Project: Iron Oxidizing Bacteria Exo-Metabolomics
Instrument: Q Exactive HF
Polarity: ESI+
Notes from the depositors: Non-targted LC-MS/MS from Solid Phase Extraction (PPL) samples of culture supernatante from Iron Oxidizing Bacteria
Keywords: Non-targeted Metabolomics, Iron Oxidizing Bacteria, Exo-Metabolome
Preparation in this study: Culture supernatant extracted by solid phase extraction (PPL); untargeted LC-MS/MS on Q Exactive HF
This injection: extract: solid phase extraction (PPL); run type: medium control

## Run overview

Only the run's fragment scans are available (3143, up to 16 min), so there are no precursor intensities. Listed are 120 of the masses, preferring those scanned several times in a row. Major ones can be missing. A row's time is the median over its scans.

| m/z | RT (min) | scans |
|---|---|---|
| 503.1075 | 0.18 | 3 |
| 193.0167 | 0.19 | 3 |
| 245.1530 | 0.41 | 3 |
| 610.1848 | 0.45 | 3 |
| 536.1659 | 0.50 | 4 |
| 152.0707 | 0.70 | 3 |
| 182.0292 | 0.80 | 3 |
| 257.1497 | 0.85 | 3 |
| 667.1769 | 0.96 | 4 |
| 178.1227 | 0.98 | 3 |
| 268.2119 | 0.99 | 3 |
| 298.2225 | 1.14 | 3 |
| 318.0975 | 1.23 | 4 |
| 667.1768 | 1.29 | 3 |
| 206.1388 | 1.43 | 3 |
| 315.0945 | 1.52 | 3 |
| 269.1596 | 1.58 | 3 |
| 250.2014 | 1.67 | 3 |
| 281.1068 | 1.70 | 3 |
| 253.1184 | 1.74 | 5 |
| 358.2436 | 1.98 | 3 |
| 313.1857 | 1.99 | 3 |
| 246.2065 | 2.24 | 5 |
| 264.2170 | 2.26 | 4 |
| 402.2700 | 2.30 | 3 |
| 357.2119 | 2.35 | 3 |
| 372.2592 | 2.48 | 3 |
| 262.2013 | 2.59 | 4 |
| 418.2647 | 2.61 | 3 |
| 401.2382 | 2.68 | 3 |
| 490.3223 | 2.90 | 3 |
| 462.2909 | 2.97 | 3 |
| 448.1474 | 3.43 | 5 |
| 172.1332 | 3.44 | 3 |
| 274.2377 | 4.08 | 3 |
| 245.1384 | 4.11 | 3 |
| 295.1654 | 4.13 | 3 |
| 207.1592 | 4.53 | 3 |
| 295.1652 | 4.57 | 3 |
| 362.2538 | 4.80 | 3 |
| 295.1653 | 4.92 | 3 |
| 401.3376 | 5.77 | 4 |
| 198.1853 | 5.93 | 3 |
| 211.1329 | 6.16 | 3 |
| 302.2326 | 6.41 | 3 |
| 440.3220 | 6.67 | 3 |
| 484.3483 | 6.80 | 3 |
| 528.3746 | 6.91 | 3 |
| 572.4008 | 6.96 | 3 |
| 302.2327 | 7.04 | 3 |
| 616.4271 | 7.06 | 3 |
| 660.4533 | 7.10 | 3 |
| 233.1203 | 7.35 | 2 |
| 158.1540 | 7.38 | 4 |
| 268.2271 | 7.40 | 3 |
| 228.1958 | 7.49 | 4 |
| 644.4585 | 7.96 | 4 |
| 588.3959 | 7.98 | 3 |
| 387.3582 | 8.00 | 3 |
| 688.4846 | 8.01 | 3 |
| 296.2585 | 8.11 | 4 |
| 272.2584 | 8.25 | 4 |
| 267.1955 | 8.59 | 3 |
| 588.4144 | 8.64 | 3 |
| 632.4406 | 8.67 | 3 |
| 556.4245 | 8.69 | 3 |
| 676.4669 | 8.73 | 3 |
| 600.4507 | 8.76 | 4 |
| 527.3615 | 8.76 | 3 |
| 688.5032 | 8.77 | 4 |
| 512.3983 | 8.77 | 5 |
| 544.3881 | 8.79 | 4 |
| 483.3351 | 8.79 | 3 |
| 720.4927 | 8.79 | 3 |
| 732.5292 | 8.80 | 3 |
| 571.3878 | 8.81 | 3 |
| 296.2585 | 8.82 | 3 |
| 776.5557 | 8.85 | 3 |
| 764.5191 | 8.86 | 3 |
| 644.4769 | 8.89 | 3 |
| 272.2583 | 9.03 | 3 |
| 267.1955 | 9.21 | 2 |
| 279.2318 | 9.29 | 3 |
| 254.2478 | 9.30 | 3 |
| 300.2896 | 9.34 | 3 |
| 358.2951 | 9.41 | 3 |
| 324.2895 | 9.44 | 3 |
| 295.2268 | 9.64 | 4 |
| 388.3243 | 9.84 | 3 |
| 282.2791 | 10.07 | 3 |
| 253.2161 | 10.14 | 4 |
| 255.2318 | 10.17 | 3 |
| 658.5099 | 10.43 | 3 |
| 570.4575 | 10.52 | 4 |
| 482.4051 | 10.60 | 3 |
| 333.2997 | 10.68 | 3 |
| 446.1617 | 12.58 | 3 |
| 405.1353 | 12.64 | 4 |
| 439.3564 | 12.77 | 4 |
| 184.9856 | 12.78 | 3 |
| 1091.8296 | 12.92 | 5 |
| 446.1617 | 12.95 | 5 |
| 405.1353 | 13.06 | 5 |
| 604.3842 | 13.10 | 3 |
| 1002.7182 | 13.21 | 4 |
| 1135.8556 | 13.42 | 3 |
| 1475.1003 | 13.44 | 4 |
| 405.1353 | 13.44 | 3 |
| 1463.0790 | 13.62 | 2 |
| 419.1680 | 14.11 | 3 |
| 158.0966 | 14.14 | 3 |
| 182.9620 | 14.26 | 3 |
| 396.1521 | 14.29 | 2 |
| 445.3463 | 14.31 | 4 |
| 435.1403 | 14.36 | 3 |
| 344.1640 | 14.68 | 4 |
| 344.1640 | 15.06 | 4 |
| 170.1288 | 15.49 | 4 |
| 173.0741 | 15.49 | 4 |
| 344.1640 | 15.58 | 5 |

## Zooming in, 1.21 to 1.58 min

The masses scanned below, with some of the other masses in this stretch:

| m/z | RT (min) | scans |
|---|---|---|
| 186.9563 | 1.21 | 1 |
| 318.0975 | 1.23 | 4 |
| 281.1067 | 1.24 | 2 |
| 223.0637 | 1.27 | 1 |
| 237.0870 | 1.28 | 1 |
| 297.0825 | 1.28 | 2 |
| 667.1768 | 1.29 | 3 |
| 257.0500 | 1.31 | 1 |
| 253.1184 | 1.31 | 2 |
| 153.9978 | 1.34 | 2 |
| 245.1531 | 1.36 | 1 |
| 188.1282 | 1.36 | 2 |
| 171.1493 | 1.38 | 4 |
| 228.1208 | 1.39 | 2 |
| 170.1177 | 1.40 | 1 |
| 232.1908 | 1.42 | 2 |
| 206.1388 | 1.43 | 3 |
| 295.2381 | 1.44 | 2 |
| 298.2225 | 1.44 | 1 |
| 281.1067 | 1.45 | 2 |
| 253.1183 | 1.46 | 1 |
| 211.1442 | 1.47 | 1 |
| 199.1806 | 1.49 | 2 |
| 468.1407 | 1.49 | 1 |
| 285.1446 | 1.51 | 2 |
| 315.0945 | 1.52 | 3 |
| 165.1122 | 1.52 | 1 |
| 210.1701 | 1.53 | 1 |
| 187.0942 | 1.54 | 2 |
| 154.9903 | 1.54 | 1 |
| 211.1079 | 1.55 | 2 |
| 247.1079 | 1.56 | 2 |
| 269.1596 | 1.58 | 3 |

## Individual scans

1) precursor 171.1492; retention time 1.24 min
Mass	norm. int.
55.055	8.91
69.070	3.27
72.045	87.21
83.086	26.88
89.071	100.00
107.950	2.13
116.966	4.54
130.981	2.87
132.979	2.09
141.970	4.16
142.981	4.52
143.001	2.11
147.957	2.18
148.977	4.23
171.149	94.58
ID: Likely formula C9H18N2O ([M+H]+, ion C9H19N2O+). (p = 0.89).
Structure candidates for C9H18N2O [M+H]+, most likely first:
3-Cyclohexyl-1,1-dimethylurea, CN(C)C(=O)NC1CCCCC1: 0.15
other: 0.85
Assigned peaks:
55.055 C4H7+
72.045 C3H6NO+ (C6H13N lost)
83.086 C6H11+ (C3H8N2O lost)
89.071 C3H9N2O+ (C6H10 lost)
171.149 C9H19N2O+ (precursor)

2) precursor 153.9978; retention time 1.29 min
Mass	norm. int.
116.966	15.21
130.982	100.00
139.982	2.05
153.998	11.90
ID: Likely inorganic or metal-containing ion. (p = 0.80)

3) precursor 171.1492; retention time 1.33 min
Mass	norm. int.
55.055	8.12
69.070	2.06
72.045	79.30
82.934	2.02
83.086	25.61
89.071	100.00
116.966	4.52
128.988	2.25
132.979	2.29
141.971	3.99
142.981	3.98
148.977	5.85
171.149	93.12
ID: Likely formula C9H18N2O ([M+H]+, ion C9H19N2O+). (p = 0.89).
Structure candidates for C9H18N2O [M+H]+, most likely first:
3-Cyclohexyl-1,1-dimethylurea, CN(C)C(=O)NC1CCCCC1: 0.15
other: 0.85
Assigned peaks:
55.055 C4H7+
72.045 C3H6NO+ (C6H13N lost)
83.086 C6H11+ (C3H8N2O lost)
89.071 C3H9N2O+ (C6H10 lost)
171.149 C9H19N2O+ (precursor)

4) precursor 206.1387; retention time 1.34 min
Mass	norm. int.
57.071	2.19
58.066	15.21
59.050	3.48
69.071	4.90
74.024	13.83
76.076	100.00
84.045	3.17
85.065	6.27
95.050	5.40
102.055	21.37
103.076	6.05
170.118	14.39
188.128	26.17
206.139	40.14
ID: Dexpanthenol, C9H19NO4, [M+H]+, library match (level 2). SMILES CC(C)(CO)C(O)C(=O)NCCCO Regioisomers cannot be ruled out by MS2. Belongs to Fatty Acyls.
Assigned peaks:
57.071 C4H9+
58.066 C3H8N+
59.050 C3H7O+
69.071 C5H9+
74.024 C2H4NO2+
76.076 C3H10NO+
84.045 C4H6NO+
85.065 C5H9O+
95.050 C6H7O+
102.055 C4H8NO2+ (*C(=O)NCCCO)
103.076 C5H11O2+ (*C(O)C(C)(C)CO)
170.118 C9H16NO2+ (2 H2O lost)
188.128 C9H18NO3+ (H2O lost)
206.139 C9H20NO4+ (precursor)

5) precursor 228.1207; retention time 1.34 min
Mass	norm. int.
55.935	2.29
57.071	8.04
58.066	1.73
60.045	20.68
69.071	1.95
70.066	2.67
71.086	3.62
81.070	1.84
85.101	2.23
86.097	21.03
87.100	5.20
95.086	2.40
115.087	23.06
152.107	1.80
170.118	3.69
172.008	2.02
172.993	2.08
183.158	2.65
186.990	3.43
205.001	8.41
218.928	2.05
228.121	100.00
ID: Elutes with scan 4, and together they fit one molecule, C9H19NO4, as [M+H]+ there and [M+Na]+ here. The ion is then C9H19NNaO4+.
Assigned peaks:
57.071 C4H9+
58.066 C3H8N+
60.045 C2H6NO+
69.071 C5H9+
70.066 C4H8N+
71.086 C5H11+
81.070 C6H9+
85.101 C6H13+
86.097 C5H12N+
95.086 C7H11+
152.107 C9H14NO+
170.118 C9H16NO2+
228.121 C9H19NNaO4+ (precursor)

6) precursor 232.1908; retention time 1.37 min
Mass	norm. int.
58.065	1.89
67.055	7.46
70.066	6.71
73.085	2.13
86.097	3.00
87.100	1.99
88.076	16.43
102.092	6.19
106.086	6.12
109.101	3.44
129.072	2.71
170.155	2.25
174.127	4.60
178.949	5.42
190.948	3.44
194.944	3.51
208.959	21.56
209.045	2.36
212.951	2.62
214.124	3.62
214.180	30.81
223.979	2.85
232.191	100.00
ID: Composition C12H26NO3+; not identified further.

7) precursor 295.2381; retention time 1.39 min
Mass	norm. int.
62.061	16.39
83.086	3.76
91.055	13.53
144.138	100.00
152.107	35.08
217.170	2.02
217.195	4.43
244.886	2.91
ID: Formula only (level 4): C17H30N2O2, [M+H]+.
Assigned peaks:
62.061 C2H8NO+
91.055 C7H7+
144.138 C8H18NO+
152.107 C9H14NO+
217.195 C16H25+ (CH6N2O2 lost)

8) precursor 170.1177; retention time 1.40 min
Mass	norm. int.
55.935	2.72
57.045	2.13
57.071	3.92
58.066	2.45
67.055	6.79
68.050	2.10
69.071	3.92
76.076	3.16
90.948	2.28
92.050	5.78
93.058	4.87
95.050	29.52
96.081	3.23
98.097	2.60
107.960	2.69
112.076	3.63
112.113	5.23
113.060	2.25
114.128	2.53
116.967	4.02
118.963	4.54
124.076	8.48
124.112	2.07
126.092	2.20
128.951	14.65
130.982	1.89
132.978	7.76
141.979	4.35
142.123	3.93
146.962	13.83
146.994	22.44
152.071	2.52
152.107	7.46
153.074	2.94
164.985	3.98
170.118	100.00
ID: Composition C9H16NO2+; not identified further. May be an in-source fragment. (p = 0.97).
Assigned peaks:
57.071 C4H9+
58.066 C3H8N+
67.055 C5H7+
68.050 C4H6N+
69.071 C5H9+
76.076 C3H10NO+ (C6H6O lost)
92.050 C6H6N+
93.058 C6H7N+•
95.050 C6H7O+ (C3H9NO lost)
96.081 C6H10N+ (C3H6O2 lost)
98.097 C6H12N+ (C3H4O2 lost)
112.076 C6H10NO+ (C3H6O lost)
112.113 C7H14N+ (C2H2O2 lost)
113.060 C6H9O2+ (C3H7N lost)
114.128 C7H16N+ (C2O2 lost)
124.076 C7H10NO+ (C2H6O lost)
124.112 C8H14N+ (CH2O2 lost)
126.092 C7H12NO+ (C2H4O lost)
142.123 C8H16NO+ (CO lost)
152.107 C9H14NO+ (H2O lost)
170.118 C9H16NO2+ (precursor)

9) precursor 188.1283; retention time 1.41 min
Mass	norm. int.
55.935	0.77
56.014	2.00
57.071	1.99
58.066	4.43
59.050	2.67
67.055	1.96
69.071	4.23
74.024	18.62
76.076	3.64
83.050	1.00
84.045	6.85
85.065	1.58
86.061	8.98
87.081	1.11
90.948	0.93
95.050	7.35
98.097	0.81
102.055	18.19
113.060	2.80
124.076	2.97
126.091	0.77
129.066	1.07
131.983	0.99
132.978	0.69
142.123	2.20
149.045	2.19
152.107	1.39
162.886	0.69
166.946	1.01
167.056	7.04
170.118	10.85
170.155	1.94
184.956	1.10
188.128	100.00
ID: Comes out with scan 4, and together they fit one molecule, C9H19NO4, as [M+H]+ there and [M+H-H2O]+ here. So this ion is probably C9H18NO3+.
Assigned peaks:
56.014 C2H2NO+
57.071 C4H9+
58.066 C3H8N+
59.050 C3H7O+
67.055 C5H7+
69.071 C5H9+
74.024 C2H4NO2+
76.076 C3H10NO+
83.050 C5H7O+
84.045 C4H6NO+
85.065 C5H9O+
86.061 C4H8NO+
87.081 C5H11O+
95.050 C6H7O+
98.097 C6H12N+ (C3H6O3 lost)
102.055 C4H8NO2+ (C5H10O lost)
113.060 C6H9O2+ (C3H9NO lost)
124.076 C7H10NO+
126.091 C7H12NO+ (C2H6O2 lost)
142.123 C8H16NO+ (CH2O2 lost)
152.107 C9H14NO+ (2 H2O lost)
170.118 C9H16NO2+ (H2O lost)
188.128 C9H18NO3+ (precursor)

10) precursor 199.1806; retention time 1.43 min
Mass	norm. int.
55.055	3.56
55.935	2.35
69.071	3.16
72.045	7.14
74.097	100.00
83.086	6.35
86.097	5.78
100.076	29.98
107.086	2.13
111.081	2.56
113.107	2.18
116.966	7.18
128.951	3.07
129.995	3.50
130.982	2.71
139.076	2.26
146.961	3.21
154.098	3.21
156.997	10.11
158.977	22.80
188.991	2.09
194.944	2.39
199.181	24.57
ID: Composition C11H23N2O+; not identified further. (p = 1.00). Class: Organic carbonic acids and derivatives. May be an in-source fragment.
Assigned peaks:
72.045 C3H6NO+
74.097 C4H12N+
83.086 C6H11+
86.097 C5H12N+
100.076 C5H10NO+ (C6H13N lost)
199.181 C11H23N2O+ (precursor)

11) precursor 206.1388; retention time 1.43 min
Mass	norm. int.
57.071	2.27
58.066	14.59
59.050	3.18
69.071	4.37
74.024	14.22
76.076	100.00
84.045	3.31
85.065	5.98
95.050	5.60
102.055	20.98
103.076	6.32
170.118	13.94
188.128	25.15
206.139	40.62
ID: [M+H]+, C9H19NO4, CC(C)(CO)C(O)C(=O)NCCCO, Dexpanthenol [level 2]. Compound class: Lipids and lipid-like molecules > Fatty Acyls.
Assigned peaks:
57.071 C4H9+
58.066 C3H8N+
59.050 C3H7O+
69.071 C5H9+
74.024 C2H4NO2+
76.076 C3H10NO+
84.045 C4H6NO+
85.065 C5H9O+
95.050 C6H7O+
102.055 C4H8NO2+ (*C(=O)NCCCO)
103.076 C5H11O2+ (*C(O)C(C)(C)CO)
170.118 C9H16NO2+ (2 H2O lost)
188.128 C9H18NO3+ (H2O lost)
206.139 C9H20NO4+ (precursor)

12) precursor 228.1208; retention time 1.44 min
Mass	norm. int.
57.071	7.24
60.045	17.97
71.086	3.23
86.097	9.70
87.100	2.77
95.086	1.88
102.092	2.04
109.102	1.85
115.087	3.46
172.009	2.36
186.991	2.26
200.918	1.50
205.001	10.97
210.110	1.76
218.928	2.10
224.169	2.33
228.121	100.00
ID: Comes out with scan 4, and together they fit one molecule, C9H19NO4, as [M+H]+ there and [M+Na]+ here. Likely Dexpanthenol, CC(C)(CO)C(O)C(=O)NCCCO (C9H19NO4, [M+Na]+). (p = 0.79). Class: Fatty Acyls. This ion alone may not settle the call.
Assigned peaks:
57.071 C4H9+
60.045 C2H6NO+
71.086 C5H11+
86.097 C5H12N+
95.086 C7H11+
102.092 C5H12NO+
109.102 C8H13+
228.121 C9H19NNaO4+ (precursor)

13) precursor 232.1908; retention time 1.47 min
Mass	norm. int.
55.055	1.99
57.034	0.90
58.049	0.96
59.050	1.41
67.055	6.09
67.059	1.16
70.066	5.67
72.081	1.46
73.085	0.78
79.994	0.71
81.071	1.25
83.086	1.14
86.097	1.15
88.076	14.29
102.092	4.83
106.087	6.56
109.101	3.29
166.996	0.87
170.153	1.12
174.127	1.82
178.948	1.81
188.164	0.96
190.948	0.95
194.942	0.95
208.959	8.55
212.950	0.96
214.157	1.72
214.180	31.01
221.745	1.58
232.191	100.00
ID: Composition C12H26NO3+; not identified further. (p = 0.99).
Assigned peaks:
55.055 C4H7+
59.050 C3H7O+
67.055 C5H7+
81.071 C6H9+
109.101 C8H13+
214.180 C12H24NO2+ (H2O lost)
232.191 C12H26NO3+ (precursor)

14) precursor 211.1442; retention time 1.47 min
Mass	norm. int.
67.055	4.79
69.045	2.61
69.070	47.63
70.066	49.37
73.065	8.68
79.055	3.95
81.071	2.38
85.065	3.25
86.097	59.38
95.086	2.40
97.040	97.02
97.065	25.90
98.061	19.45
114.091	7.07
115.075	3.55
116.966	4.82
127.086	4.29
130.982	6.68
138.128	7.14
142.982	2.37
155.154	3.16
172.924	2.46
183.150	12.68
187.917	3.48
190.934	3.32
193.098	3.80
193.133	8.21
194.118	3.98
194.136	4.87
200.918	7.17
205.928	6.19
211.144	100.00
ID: Likely formula C11H18N2O2 ([M+H]+, ion C11H19N2O2+). (p = 0.99). Class: Carboxylic acids and derivatives.
Structure candidates for C11H18N2O2 [M+H]+, most likely first:
Cyclo(proline-leucine), CC(C)CC1NC(=O)C2CCCN2C1=O: 0.44
CC(C)C1CC(=O)N2CCCC2C(=O)N1: 0.03
CCCCC1NC(=O)C2CCCN2C1=O: 0.03
other: 0.50
Assigned peaks:
67.055 C5H7+
69.070 C5H9+
70.066 C4H8N+
73.065 C4H9O+
79.055 C6H7+
86.097 C5H12N+
97.040 C4H5N2O+
97.065 C6H9O+
98.061 C5H8NO+
114.091 C6H12NO+ (C5H7NO lost)
127.086 C6H11N2O+ (C5H8O lost)
138.128 C9H16N+ (C2H3NO2 lost)
183.150 C10H19N2O+ (CO lost)
193.133 C11H17N2O+ (H2O lost)
194.118 C11H16NO2+ (NH3 lost)
211.144 C11H19N2O2+ (precursor)

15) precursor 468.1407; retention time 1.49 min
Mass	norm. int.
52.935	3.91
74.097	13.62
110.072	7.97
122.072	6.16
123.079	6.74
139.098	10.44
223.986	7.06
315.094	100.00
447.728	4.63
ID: Small ions: 139.098 C6H11N4+, 110.072 C5H8N3+, 74.097 C4H12N+.

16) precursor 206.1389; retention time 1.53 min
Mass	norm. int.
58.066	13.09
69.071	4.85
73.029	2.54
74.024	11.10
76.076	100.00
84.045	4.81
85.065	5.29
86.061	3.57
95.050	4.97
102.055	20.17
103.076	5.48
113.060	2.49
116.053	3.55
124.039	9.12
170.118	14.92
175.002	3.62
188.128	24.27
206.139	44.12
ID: [M+H]+, C9H19NO4, CC(C)(CO)C(O)C(=O)NCCCO, Dexpanthenol [level 2] Isomers are not excluded. Belongs to Fatty Acyls.
Assigned peaks:
58.066 C3H8N+
69.071 C5H9+
74.024 C2H4NO2+
76.076 C3H10NO+
84.045 C4H6NO+
85.065 C5H9O+
86.061 C4H8NO+
95.050 C6H7O+
102.055 C4H8NO2+ (*C(=O)NCCCO)
103.076 C5H11O2+ (*C(O)C(C)(C)CO)
113.060 C6H9O2+
170.118 C9H16NO2+ (2 H2O lost)
188.128 C9H18NO3+ (H2O lost)
206.139 C9H20NO4+ (precursor)

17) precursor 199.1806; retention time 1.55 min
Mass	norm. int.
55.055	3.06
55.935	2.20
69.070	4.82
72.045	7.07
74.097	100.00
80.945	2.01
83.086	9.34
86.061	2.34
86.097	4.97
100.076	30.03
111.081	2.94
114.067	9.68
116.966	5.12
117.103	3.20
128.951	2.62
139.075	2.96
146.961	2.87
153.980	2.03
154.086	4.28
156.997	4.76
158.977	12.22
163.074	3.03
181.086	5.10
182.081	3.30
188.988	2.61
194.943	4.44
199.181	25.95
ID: Likely formula C11H22N2O ([M+H]+, ion C11H23N2O+). (p = 0.92). Class: Organic carbonic acids and derivatives.
Structure candidates for C11H22N2O [M+H]+, most likely first:
3-cyclohexyl-1,1-diethylurea, CCN(CC)C(=O)NC1CCCCC1: 0.20
other: 0.80
Assigned peaks:
69.070 C5H9+
72.045 C3H6NO+
74.097 C4H12N+
83.086 C6H11+
86.097 C5H12N+
100.076 C5H10NO+ (C6H13N lost)
199.181 C11H23N2O+ (precursor)

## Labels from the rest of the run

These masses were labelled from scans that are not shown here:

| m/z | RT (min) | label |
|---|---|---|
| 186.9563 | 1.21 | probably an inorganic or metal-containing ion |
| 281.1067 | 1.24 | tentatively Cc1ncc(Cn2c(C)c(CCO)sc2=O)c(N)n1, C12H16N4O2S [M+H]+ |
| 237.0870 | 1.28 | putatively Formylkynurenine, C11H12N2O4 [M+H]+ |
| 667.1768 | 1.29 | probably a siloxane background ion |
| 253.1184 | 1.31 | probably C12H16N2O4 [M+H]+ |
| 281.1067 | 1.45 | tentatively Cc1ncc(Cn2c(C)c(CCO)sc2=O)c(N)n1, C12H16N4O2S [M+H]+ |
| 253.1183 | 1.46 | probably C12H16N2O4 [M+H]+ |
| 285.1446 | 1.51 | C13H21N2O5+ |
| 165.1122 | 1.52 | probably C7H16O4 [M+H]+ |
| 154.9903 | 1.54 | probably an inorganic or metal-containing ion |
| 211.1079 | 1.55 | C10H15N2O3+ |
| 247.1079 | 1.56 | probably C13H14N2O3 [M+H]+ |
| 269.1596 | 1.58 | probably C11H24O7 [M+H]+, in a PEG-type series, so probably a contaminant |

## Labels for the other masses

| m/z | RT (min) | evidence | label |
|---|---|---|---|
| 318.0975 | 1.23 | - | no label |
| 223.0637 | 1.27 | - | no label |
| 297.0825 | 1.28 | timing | probably [M+2Na-H]+ of the molecule that gives 253.1184 (C12H16N2O4) |
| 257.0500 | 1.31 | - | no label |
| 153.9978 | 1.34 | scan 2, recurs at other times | probably an inorganic or metal-containing ion (perhaps background, or a peak's tail) |
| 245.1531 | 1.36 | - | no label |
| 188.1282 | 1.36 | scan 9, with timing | probably [M+H-H2O]+ of the molecule that gives 206.1388 (putatively Dexpanthenol) |
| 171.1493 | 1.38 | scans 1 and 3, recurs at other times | probably C9H18N2O [M+H]+ (perhaps background, or a peak's tail) |
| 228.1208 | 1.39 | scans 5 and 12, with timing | probably [M+Na]+ of the molecule that gives 206.1388 (putatively Dexpanthenol) |
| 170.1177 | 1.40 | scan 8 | C9H16NO2+ |
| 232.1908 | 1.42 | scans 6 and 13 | probably C12H26NO3+ |
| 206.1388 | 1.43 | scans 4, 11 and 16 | putatively Dexpanthenol, C9H19NO4 [M+H]+ |
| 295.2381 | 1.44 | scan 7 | probably C17H30N2O2 [M+H]+ |
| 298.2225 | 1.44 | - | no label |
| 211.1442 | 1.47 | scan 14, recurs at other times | probably C11H18N2O2 [M+H]+ (perhaps background, or a peak's tail) |
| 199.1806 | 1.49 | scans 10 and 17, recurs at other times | probably C11H22N2O [M+H]+ (perhaps background, or a peak's tail) |
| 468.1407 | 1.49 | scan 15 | no label |
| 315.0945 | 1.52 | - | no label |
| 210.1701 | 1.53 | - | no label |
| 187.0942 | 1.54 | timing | probably [M+Na]+ of the molecule that gives 165.1122 (C7H16O4) |

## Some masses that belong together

- At 1.31 min, 2 masses probably come from one molecule, C12H16N2O4: 253.1184 [M+H]+ and 297.0825 [M+2Na-H]+.
- At 1.43 min, 3 masses probably come from one molecule, putatively Dexpanthenol (C9H19NO4): 206.1388 [M+H]+, 228.1208 [M+Na]+ and 188.1282 [M+H-H2O]+.
- At 1.52 min, 2 masses probably come from one molecule, C7H16O4: 165.1122 [M+H]+ and 187.0942 [M+Na]+.